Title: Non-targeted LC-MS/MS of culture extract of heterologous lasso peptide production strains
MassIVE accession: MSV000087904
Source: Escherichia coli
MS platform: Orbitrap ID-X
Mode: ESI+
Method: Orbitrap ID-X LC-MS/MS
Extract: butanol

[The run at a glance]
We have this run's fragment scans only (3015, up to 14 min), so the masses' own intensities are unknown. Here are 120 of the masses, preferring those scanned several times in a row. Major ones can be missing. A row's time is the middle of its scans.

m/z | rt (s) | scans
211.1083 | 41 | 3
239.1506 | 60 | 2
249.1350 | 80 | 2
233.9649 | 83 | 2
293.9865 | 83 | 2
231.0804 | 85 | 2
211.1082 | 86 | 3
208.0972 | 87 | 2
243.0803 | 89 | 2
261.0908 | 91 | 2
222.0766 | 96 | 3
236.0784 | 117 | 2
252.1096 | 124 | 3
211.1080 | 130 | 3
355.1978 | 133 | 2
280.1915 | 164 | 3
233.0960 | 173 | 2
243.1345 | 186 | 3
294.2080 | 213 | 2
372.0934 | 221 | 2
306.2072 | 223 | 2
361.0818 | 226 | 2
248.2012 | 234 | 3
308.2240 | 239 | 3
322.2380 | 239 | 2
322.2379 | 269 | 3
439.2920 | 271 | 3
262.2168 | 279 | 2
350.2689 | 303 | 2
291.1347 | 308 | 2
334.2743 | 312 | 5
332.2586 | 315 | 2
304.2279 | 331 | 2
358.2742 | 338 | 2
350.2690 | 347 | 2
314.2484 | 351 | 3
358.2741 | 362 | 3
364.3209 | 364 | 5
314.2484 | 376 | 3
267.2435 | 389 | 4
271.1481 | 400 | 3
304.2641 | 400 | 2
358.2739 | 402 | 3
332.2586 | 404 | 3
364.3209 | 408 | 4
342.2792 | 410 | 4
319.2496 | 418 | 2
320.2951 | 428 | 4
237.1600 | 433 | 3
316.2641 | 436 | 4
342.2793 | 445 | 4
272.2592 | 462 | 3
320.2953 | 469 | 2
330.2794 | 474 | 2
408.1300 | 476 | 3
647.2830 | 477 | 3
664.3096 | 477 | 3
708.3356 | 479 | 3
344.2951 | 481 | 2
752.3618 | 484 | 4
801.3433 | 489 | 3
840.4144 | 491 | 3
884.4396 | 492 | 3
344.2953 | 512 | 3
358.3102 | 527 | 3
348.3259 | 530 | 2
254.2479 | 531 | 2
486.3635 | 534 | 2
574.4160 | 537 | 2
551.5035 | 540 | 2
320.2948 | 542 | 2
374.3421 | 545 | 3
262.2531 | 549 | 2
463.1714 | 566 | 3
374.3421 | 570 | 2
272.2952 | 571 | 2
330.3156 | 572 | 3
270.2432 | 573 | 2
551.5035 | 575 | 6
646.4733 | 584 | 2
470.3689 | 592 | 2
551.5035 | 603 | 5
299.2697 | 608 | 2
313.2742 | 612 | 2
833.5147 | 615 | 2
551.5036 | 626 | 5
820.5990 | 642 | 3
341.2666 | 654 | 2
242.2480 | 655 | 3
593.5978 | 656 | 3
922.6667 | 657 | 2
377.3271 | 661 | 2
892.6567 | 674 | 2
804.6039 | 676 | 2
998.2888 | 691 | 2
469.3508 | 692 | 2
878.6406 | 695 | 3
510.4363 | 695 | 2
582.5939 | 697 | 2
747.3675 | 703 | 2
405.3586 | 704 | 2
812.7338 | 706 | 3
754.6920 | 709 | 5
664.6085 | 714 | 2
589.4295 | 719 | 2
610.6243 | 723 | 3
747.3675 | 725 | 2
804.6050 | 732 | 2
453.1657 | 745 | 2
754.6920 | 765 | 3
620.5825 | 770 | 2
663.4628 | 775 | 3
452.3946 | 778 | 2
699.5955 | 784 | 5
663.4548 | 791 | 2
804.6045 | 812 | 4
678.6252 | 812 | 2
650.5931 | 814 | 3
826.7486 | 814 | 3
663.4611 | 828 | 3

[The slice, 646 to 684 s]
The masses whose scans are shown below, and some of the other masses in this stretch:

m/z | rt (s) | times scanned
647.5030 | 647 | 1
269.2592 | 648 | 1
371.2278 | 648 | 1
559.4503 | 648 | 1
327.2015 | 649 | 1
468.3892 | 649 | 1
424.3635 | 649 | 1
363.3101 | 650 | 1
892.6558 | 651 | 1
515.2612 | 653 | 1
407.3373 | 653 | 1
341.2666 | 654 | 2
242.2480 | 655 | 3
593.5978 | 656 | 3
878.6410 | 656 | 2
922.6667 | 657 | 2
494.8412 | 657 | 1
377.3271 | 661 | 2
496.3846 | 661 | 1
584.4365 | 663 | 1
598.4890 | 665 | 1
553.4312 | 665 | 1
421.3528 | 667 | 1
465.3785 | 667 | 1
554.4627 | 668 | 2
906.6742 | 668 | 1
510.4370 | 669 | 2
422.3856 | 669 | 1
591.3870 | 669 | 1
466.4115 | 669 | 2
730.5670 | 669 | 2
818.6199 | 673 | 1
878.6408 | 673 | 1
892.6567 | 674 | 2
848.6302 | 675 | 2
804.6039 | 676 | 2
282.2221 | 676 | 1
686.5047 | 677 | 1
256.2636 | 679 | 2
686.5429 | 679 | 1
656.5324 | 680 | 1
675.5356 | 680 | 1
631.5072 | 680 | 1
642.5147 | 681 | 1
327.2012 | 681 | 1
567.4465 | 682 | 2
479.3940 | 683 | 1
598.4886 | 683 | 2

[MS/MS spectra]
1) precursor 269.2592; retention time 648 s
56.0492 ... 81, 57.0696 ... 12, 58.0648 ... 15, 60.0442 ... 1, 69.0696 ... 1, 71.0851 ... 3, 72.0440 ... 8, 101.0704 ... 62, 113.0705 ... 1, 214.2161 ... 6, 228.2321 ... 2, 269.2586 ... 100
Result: C16H33N2O+; most likely C16H32N2O as [M+H]+. No structure assigned.
Fragment ions:
m/z 269.2586 C16H33N2O+ (precursor)
m/z 214.2161 C13H28NO+ (C3H5N lost)
m/z 101.0704 C4H9N2O+
m/z 72.0440 C3H6NO+
m/z 58.0648 C3H8N+
m/z 57.0696 C4H9+
m/z 56.0492 C3H6N+

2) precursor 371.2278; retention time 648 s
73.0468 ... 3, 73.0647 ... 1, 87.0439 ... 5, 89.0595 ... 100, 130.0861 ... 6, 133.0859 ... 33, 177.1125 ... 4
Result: Composition C16H35O9+; not identified further. Likely class: Organooxygen compounds. Possibly formed in the source.
Fragment ions:
m/z 177.1125 C8H17O4+
m/z 133.0859 C6H13O3+
m/z 89.0595 C4H9O2+
m/z 87.0439 C4H7O2+

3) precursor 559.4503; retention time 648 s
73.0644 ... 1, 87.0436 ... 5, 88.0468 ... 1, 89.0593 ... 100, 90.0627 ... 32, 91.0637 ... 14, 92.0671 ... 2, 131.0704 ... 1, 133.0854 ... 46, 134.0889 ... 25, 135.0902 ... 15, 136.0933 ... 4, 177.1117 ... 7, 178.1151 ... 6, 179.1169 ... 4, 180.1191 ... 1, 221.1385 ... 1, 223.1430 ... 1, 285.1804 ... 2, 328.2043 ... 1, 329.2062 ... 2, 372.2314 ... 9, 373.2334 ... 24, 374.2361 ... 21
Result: Fragments with one fitting formula: 133.0854 C6H13O3+, 89.0593 C4H9O2+, 87.0436 C4H7O2+. Commonly read as 133.0854 (polyethylene glycol unit), 89.0593 (polyethylene glycol unit), though other structures fit. Formula: undetermined. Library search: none.

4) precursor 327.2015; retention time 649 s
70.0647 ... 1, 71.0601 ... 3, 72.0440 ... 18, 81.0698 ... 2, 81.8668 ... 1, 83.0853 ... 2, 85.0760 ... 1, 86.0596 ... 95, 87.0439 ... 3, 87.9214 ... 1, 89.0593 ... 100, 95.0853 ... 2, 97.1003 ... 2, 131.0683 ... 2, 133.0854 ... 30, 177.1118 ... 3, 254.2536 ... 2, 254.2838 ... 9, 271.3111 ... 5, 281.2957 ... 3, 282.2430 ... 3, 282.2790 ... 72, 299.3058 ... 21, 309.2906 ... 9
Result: C14H30O8, seen as [M+H]+; assigned to heptaethylene glycol, OCCOCCOCCOCCOCCOCCOCCO. Some main peaks are unassigned, so the spectrum may be mixed.

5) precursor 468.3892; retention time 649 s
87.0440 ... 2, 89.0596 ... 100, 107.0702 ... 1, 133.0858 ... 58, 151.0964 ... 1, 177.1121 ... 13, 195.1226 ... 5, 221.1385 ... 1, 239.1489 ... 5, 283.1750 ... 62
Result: C24H54NO7+; most likely C24H50O7 as [M+NH4]+. No structure assigned. Likely class: Organooxygen compounds.
Chance of each structure for C24H50O7 [M+NH4]+:
Hexaethylene glycol monododecyl ether, CCCCCCCCCCCCOCCOCCOCCOCCOCCOCCO: 0.38
CCCCCCCCCCC(C)OCCOCCOCCOCCOCCOCCO (in silico): 0.05
none of these: 0.57
Fragment ions:
m/z 283.1750 C12H27O7+
m/z 239.1489 C10H23O6+
m/z 195.1226 C8H19O5+

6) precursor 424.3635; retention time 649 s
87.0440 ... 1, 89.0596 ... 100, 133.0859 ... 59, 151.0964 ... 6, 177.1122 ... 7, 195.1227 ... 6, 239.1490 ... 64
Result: [M+NH4]+ of C22H46O6; probably Laureth-5, CCCCCCCCCCCCOCCOCCOCCOCCOCCO or a near isomer. Likely class: Organooxygen compounds.
Chance of each structure for C22H46O6 [M+NH4]+:
Laureth-5, CCCCCCCCCCCCOCCOCCOCCOCCOCCO: 0.27
CCCCCCCCCCC(C)OCCOCCOCCOCCOCCO: 0.17
CCCCCCCCCC(CC)OCCOCCOCCOCCOCCO: 0.09
CCCCCCCC(CCCC)OCCOCCOCCOCCOCCO: 0.04
none of these: 0.43
Fragment ions:
m/z 239.1490 C10H23O6+
m/z 195.1227 C8H19O5+
m/z 151.0964 C6H15O4+

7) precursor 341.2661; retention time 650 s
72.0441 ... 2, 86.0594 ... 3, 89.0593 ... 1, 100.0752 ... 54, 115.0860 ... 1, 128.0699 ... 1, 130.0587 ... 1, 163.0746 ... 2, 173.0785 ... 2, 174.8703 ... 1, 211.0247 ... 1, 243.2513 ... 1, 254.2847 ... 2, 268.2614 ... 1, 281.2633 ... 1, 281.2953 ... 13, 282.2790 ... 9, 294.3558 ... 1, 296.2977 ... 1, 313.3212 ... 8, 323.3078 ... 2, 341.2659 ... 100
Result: Ion formula probably C18H38NaO4+. Another ion of the same compound would help confirm this.

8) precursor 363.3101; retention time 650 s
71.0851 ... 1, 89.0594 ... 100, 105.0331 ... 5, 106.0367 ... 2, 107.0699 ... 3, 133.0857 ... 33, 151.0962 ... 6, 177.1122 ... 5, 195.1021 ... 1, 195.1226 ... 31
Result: Tentatively 3,6,9,12-Tetraoxatetracosan-1-ol, CCCCCCCCCCCCOCCOCCOCCOCCO or a related isomer (C20H42O5, [M+H]+). Likely class: Organooxygen compounds.
Fragment ions:
m/z 195.1226 C8H19O5+
m/z 151.0962 C6H15O4+

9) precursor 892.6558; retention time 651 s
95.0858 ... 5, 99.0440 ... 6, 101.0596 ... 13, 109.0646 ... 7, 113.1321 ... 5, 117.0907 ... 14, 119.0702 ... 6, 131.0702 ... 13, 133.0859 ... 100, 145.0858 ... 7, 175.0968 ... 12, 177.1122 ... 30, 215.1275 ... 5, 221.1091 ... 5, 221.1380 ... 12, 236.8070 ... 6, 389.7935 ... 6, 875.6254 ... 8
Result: Fragments with one fitting formula: 145.0858 C7H13O3+, 133.0859 C6H13O3+, 131.0702 C6H11O3+, 119.0702 C5H11O3+, 117.0907 C6H13O2+, 113.1321 C8H17+, 109.0646 C7H9O+, 101.0596 C5H9O2+, 99.0440 C5H7O2+, 95.0858 C7H11+. Commonly read as 133.0859 (polyethylene glycol unit), though other structures fit. Formula: undetermined. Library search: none.

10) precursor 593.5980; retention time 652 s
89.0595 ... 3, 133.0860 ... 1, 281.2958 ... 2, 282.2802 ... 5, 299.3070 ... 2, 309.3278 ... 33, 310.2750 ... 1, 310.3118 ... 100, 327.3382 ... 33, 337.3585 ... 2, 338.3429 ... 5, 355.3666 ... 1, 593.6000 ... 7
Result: Ion formula probably C38H77N2O2+. The call may need more than this one scan.

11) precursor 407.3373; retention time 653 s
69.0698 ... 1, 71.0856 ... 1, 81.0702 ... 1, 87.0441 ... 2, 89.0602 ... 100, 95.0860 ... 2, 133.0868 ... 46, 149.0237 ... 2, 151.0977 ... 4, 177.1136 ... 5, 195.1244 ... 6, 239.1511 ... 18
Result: Elutes with scan 6, and the two masses fit one molecule, C22H46O6, as [M+NH4]+ there and [M+H]+ here. So this ion is probably C22H47O6+.

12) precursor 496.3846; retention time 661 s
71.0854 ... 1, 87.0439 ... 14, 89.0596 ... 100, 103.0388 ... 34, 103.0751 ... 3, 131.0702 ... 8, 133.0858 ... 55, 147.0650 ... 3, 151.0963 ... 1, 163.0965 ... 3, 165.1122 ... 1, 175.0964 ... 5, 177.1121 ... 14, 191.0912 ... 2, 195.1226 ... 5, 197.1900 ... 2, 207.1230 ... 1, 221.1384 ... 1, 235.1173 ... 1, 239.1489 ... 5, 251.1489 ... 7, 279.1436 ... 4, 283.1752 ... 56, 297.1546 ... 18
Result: C25H54NO8+; most likely C25H50O8 as [M+NH4]+. No structure assigned. Likely class: Carboxylic acids and derivatives.
Chance of each structure for C25H50O8 [M+NH4]+:
CCCCCCCCCCCCCOCCOCCOCCOCCOCCOCC(=O)O: 0.07
CCCCCCCCCCCCCOC(=O)COCCOCCOCCOCCOCCO (in silico): 0.03
none of these: 0.90
Fragment ions:
m/z 297.1546 C12H25O8+
m/z 283.1752 C12H27O7+
m/z 251.1489 C11H23O6+
m/z 239.1489 C10H23O6+
m/z 195.1226 C8H19O5+
m/z 177.1121 C8H17O4+
m/z 175.0964 C8H15O4+
m/z 133.0858 C6H13O3+
m/z 131.0702 C6H11O3+
m/z 103.0388 C4H7O3+
m/z 89.0596 C4H9O2+
m/z 87.0439 C4H7O2+

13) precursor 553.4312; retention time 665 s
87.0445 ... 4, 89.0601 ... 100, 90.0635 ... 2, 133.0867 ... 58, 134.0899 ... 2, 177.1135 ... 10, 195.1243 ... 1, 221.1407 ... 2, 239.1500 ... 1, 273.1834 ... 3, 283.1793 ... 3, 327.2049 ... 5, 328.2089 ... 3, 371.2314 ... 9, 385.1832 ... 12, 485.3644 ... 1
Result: Composition C29H61O9+; not identified further. Another ion of the same compound would help confirm this.
Fragment ions:
m/z 133.0867 C6H13O3+
m/z 89.0601 C4H9O2+
m/z 87.0445 C4H7O2+

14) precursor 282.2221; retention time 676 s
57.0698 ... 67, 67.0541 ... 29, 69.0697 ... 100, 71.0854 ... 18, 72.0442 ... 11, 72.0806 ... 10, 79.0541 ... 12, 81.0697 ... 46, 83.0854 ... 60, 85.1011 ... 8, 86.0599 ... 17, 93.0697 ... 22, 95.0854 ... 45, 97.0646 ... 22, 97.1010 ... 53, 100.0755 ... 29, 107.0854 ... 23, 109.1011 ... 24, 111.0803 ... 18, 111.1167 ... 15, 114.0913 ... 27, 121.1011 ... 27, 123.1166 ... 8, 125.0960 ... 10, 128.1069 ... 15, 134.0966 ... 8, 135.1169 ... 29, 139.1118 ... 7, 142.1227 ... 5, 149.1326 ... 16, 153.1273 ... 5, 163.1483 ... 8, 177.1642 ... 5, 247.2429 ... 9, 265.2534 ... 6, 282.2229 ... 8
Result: Ion formula probably C20H28N+. This scan alone may not settle the call.
Fragment ions:
m/z 282.2229 C20H28N+ (precursor)
m/z 177.1642 C13H21+
m/z 163.1483 C12H19+
m/z 149.1326 C11H17+
m/z 135.1169 C10H15+
m/z 134.0966 C9H12N+
m/z 123.1166 C9H15+
m/z 121.1011 C9H13+
m/z 111.1167 C8H15+
m/z 109.1011 C8H13+
m/z 107.0854 C8H11+
m/z 97.1010 C7H13+
m/z 95.0854 C7H11+
m/z 93.0697 C7H9+
m/z 85.1011 C6H13+
m/z 83.0854 C6H11+
m/z 81.0697 C6H9+
m/z 79.0541 C6H7+
m/z 72.0806 C4H10N+
m/z 71.0854 C5H11+
m/z 69.0697 C5H9+
m/z 67.0541 C5H7+
m/z 57.0698 C4H9+

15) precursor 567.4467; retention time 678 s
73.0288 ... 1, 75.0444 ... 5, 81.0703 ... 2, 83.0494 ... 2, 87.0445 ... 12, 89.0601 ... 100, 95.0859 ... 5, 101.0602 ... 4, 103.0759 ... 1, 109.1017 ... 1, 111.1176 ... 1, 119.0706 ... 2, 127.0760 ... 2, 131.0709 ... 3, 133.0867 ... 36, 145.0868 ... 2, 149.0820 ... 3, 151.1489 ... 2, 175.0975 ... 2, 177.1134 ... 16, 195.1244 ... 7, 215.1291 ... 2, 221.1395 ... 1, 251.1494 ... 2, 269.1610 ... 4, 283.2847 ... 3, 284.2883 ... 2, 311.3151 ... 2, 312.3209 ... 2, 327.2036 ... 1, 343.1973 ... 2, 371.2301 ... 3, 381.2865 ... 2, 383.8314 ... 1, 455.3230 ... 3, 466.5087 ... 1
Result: Ion formula probably C30H63O9+. Another ion of the same compound would help confirm this.
Fragment ions:
m/z 133.0867 C6H13O3+
m/z 101.0602 C5H9O2+
m/z 95.0859 C7H11+
m/z 89.0601 C4H9O2+
m/z 87.0445 C4H7O2+
m/z 75.0444 C3H7O2+

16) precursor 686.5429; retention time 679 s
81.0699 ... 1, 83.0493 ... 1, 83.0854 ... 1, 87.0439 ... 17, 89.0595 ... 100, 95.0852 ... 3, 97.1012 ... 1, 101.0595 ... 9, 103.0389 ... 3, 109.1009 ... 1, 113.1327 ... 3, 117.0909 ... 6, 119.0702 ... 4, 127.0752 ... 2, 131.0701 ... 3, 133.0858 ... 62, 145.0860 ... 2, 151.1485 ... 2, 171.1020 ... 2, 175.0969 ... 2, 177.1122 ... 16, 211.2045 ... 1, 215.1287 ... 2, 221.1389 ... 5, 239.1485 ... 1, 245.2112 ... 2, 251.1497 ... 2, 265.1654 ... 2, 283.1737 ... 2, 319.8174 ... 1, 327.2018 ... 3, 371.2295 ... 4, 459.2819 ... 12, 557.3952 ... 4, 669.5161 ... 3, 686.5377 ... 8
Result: C35H76NO11+; most likely C35H72O11 as [M+NH4]+. No structure assigned.
Chance of each structure for C35H72O11 [M+NH4]+:
CCCCCCCCCCCCCCCOCCOCCOCCOCCOCCOCCOCCOCCOCCOCCO: 0.33
CCCCCCCCCCCCCC(C)OCCOCCOCCOCCOCCOCCOCCOCCOCCOCCO (in silico): 0.04
none of these: 0.63
Fragment ions:
m/z 686.5377 C35H76NO11+ (precursor)
m/z 221.1389 C10H21O5+
m/z 177.1122 C8H17O4+
m/z 133.0858 C6H13O3+
m/z 117.0909 C6H13O2+
m/z 101.0595 C5H9O2+
m/z 89.0595 C4H9O2+
m/z 87.0439 C4H7O2+

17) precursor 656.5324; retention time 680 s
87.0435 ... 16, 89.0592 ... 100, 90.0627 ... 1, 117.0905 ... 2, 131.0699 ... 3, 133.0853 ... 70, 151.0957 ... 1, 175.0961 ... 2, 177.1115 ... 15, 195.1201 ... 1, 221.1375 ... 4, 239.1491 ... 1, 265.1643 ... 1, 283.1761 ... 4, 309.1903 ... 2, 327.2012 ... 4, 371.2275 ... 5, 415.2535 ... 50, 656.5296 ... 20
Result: C34H74NO10+; most likely C34H70O10 as [M+NH4]+. No structure assigned.
Chance of each structure for C34H70O10 [M+NH4]+:
CCCCCCCCCCCCCCCCOCCOCCOCCOCCOCCOCCOCCOCCOCCO: 0.36
none of these: 0.64
Fragment ions:
m/z 656.5296 C34H74NO10+ (precursor)
m/z 415.2535 C18H39O10+
m/z 371.2275 C16H35O9+
m/z 327.2012 C14H31O8+
m/z 87.0435 C4H7O2+

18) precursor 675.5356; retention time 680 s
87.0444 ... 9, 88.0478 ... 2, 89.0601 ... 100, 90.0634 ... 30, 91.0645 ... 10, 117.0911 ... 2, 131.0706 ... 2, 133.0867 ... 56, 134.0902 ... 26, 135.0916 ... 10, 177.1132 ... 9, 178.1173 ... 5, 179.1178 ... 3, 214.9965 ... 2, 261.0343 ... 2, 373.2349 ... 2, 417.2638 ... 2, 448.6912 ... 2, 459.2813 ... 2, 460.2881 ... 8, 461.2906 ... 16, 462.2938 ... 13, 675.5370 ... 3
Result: Fragments with one fitting formula: 89.0601 C4H9O2+, 87.0444 C4H7O2+. Commonly read as 89.0601 (polyethylene glycol unit), though other structures fit. Formula: undetermined. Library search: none.

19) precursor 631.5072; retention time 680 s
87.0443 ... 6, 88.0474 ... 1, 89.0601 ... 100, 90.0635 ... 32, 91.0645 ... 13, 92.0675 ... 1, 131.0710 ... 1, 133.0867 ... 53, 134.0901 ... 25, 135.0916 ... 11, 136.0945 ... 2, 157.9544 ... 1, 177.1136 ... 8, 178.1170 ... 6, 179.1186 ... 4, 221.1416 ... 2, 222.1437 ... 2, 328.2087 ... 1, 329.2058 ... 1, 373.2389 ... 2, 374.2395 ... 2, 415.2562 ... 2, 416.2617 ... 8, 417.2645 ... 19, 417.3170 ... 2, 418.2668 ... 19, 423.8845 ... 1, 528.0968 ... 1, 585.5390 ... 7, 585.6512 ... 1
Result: Fragments with one fitting formula: 89.0601 C4H9O2+, 87.0443 C4H7O2+. Commonly read as 89.0601 (polyethylene glycol unit), though other structures fit. Formula: undetermined. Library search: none.

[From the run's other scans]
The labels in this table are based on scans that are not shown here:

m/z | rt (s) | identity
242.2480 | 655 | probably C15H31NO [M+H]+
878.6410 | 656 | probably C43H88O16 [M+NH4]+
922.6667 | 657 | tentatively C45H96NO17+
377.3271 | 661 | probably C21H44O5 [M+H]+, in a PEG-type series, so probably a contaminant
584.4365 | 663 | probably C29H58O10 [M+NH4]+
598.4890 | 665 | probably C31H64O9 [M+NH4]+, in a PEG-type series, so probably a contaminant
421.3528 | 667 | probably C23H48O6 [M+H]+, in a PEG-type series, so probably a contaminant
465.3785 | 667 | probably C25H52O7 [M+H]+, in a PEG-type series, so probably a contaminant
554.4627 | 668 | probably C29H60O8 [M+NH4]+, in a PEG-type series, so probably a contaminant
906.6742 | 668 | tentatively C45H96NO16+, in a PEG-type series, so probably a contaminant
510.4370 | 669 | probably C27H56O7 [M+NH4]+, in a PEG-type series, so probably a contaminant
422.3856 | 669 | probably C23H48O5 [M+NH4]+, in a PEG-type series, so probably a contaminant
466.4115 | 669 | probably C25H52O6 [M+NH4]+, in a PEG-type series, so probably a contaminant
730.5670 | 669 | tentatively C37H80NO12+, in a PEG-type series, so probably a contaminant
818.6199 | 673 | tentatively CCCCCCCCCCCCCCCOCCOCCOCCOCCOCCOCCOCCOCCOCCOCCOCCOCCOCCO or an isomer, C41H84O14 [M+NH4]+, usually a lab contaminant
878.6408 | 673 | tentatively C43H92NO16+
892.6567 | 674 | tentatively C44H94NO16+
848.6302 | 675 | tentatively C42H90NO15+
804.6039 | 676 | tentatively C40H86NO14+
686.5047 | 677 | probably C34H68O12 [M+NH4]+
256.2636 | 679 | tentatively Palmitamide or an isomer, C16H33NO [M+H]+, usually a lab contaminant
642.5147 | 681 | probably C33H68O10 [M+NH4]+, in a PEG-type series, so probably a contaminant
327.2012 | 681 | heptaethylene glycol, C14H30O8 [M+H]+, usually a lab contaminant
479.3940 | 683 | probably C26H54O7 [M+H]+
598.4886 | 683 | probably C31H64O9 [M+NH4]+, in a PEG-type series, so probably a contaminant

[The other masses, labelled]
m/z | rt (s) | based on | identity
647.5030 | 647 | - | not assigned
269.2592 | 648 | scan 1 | probably C16H32N2O [M+H]+
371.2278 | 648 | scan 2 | C16H35O9+
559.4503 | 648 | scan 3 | not assigned
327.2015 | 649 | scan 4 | likely heptaethylene glycol, C14H30O8 [M+H]+ (the spectrum may be mixed), usually a lab contaminant
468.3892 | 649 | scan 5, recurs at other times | probably C24H50O7 [M+NH4]+ (perhaps background, or a peak's tail)
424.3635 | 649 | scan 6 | likely Laureth-5 or an isomer, C22H46O6 [M+NH4]+, usually a lab contaminant
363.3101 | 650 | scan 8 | tentatively 3,6,9,12-Tetraoxatetracosan-1-ol or an isomer, C20H42O5 [M+H]+, usually a lab contaminant
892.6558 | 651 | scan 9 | not assigned
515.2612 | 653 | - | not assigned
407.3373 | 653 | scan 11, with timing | probably [M+H]+ of the molecule that gives 424.3635 (likely Laureth-5 or an isomer), usually a lab contaminant
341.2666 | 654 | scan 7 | tentatively C18H38NaO4+
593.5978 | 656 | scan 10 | tentatively C38H77N2O2+
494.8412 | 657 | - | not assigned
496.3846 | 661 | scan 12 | probably C25H50O8 [M+NH4]+
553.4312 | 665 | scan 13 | probably C29H61O9+, in a PEG-type series, so probably a contaminant
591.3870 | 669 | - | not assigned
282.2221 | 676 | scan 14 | tentatively C20H28N+
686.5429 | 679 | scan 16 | probably C35H72O11 [M+NH4]+, in a PEG-type series, so probably a contaminant
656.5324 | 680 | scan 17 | probably C34H70O10 [M+NH4]+, in a PEG-type series, so probably a contaminant
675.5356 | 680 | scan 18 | not assigned
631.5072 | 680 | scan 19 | not assigned
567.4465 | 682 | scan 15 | tentatively C30H63O9+

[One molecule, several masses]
- At 649 s, 2 masses probably come from one molecule, likely Laureth-5 or an isomer (C22H46O6), usually a lab contaminant: 424.3635 [M+NH4]+ and 407.3373 [M+H]+.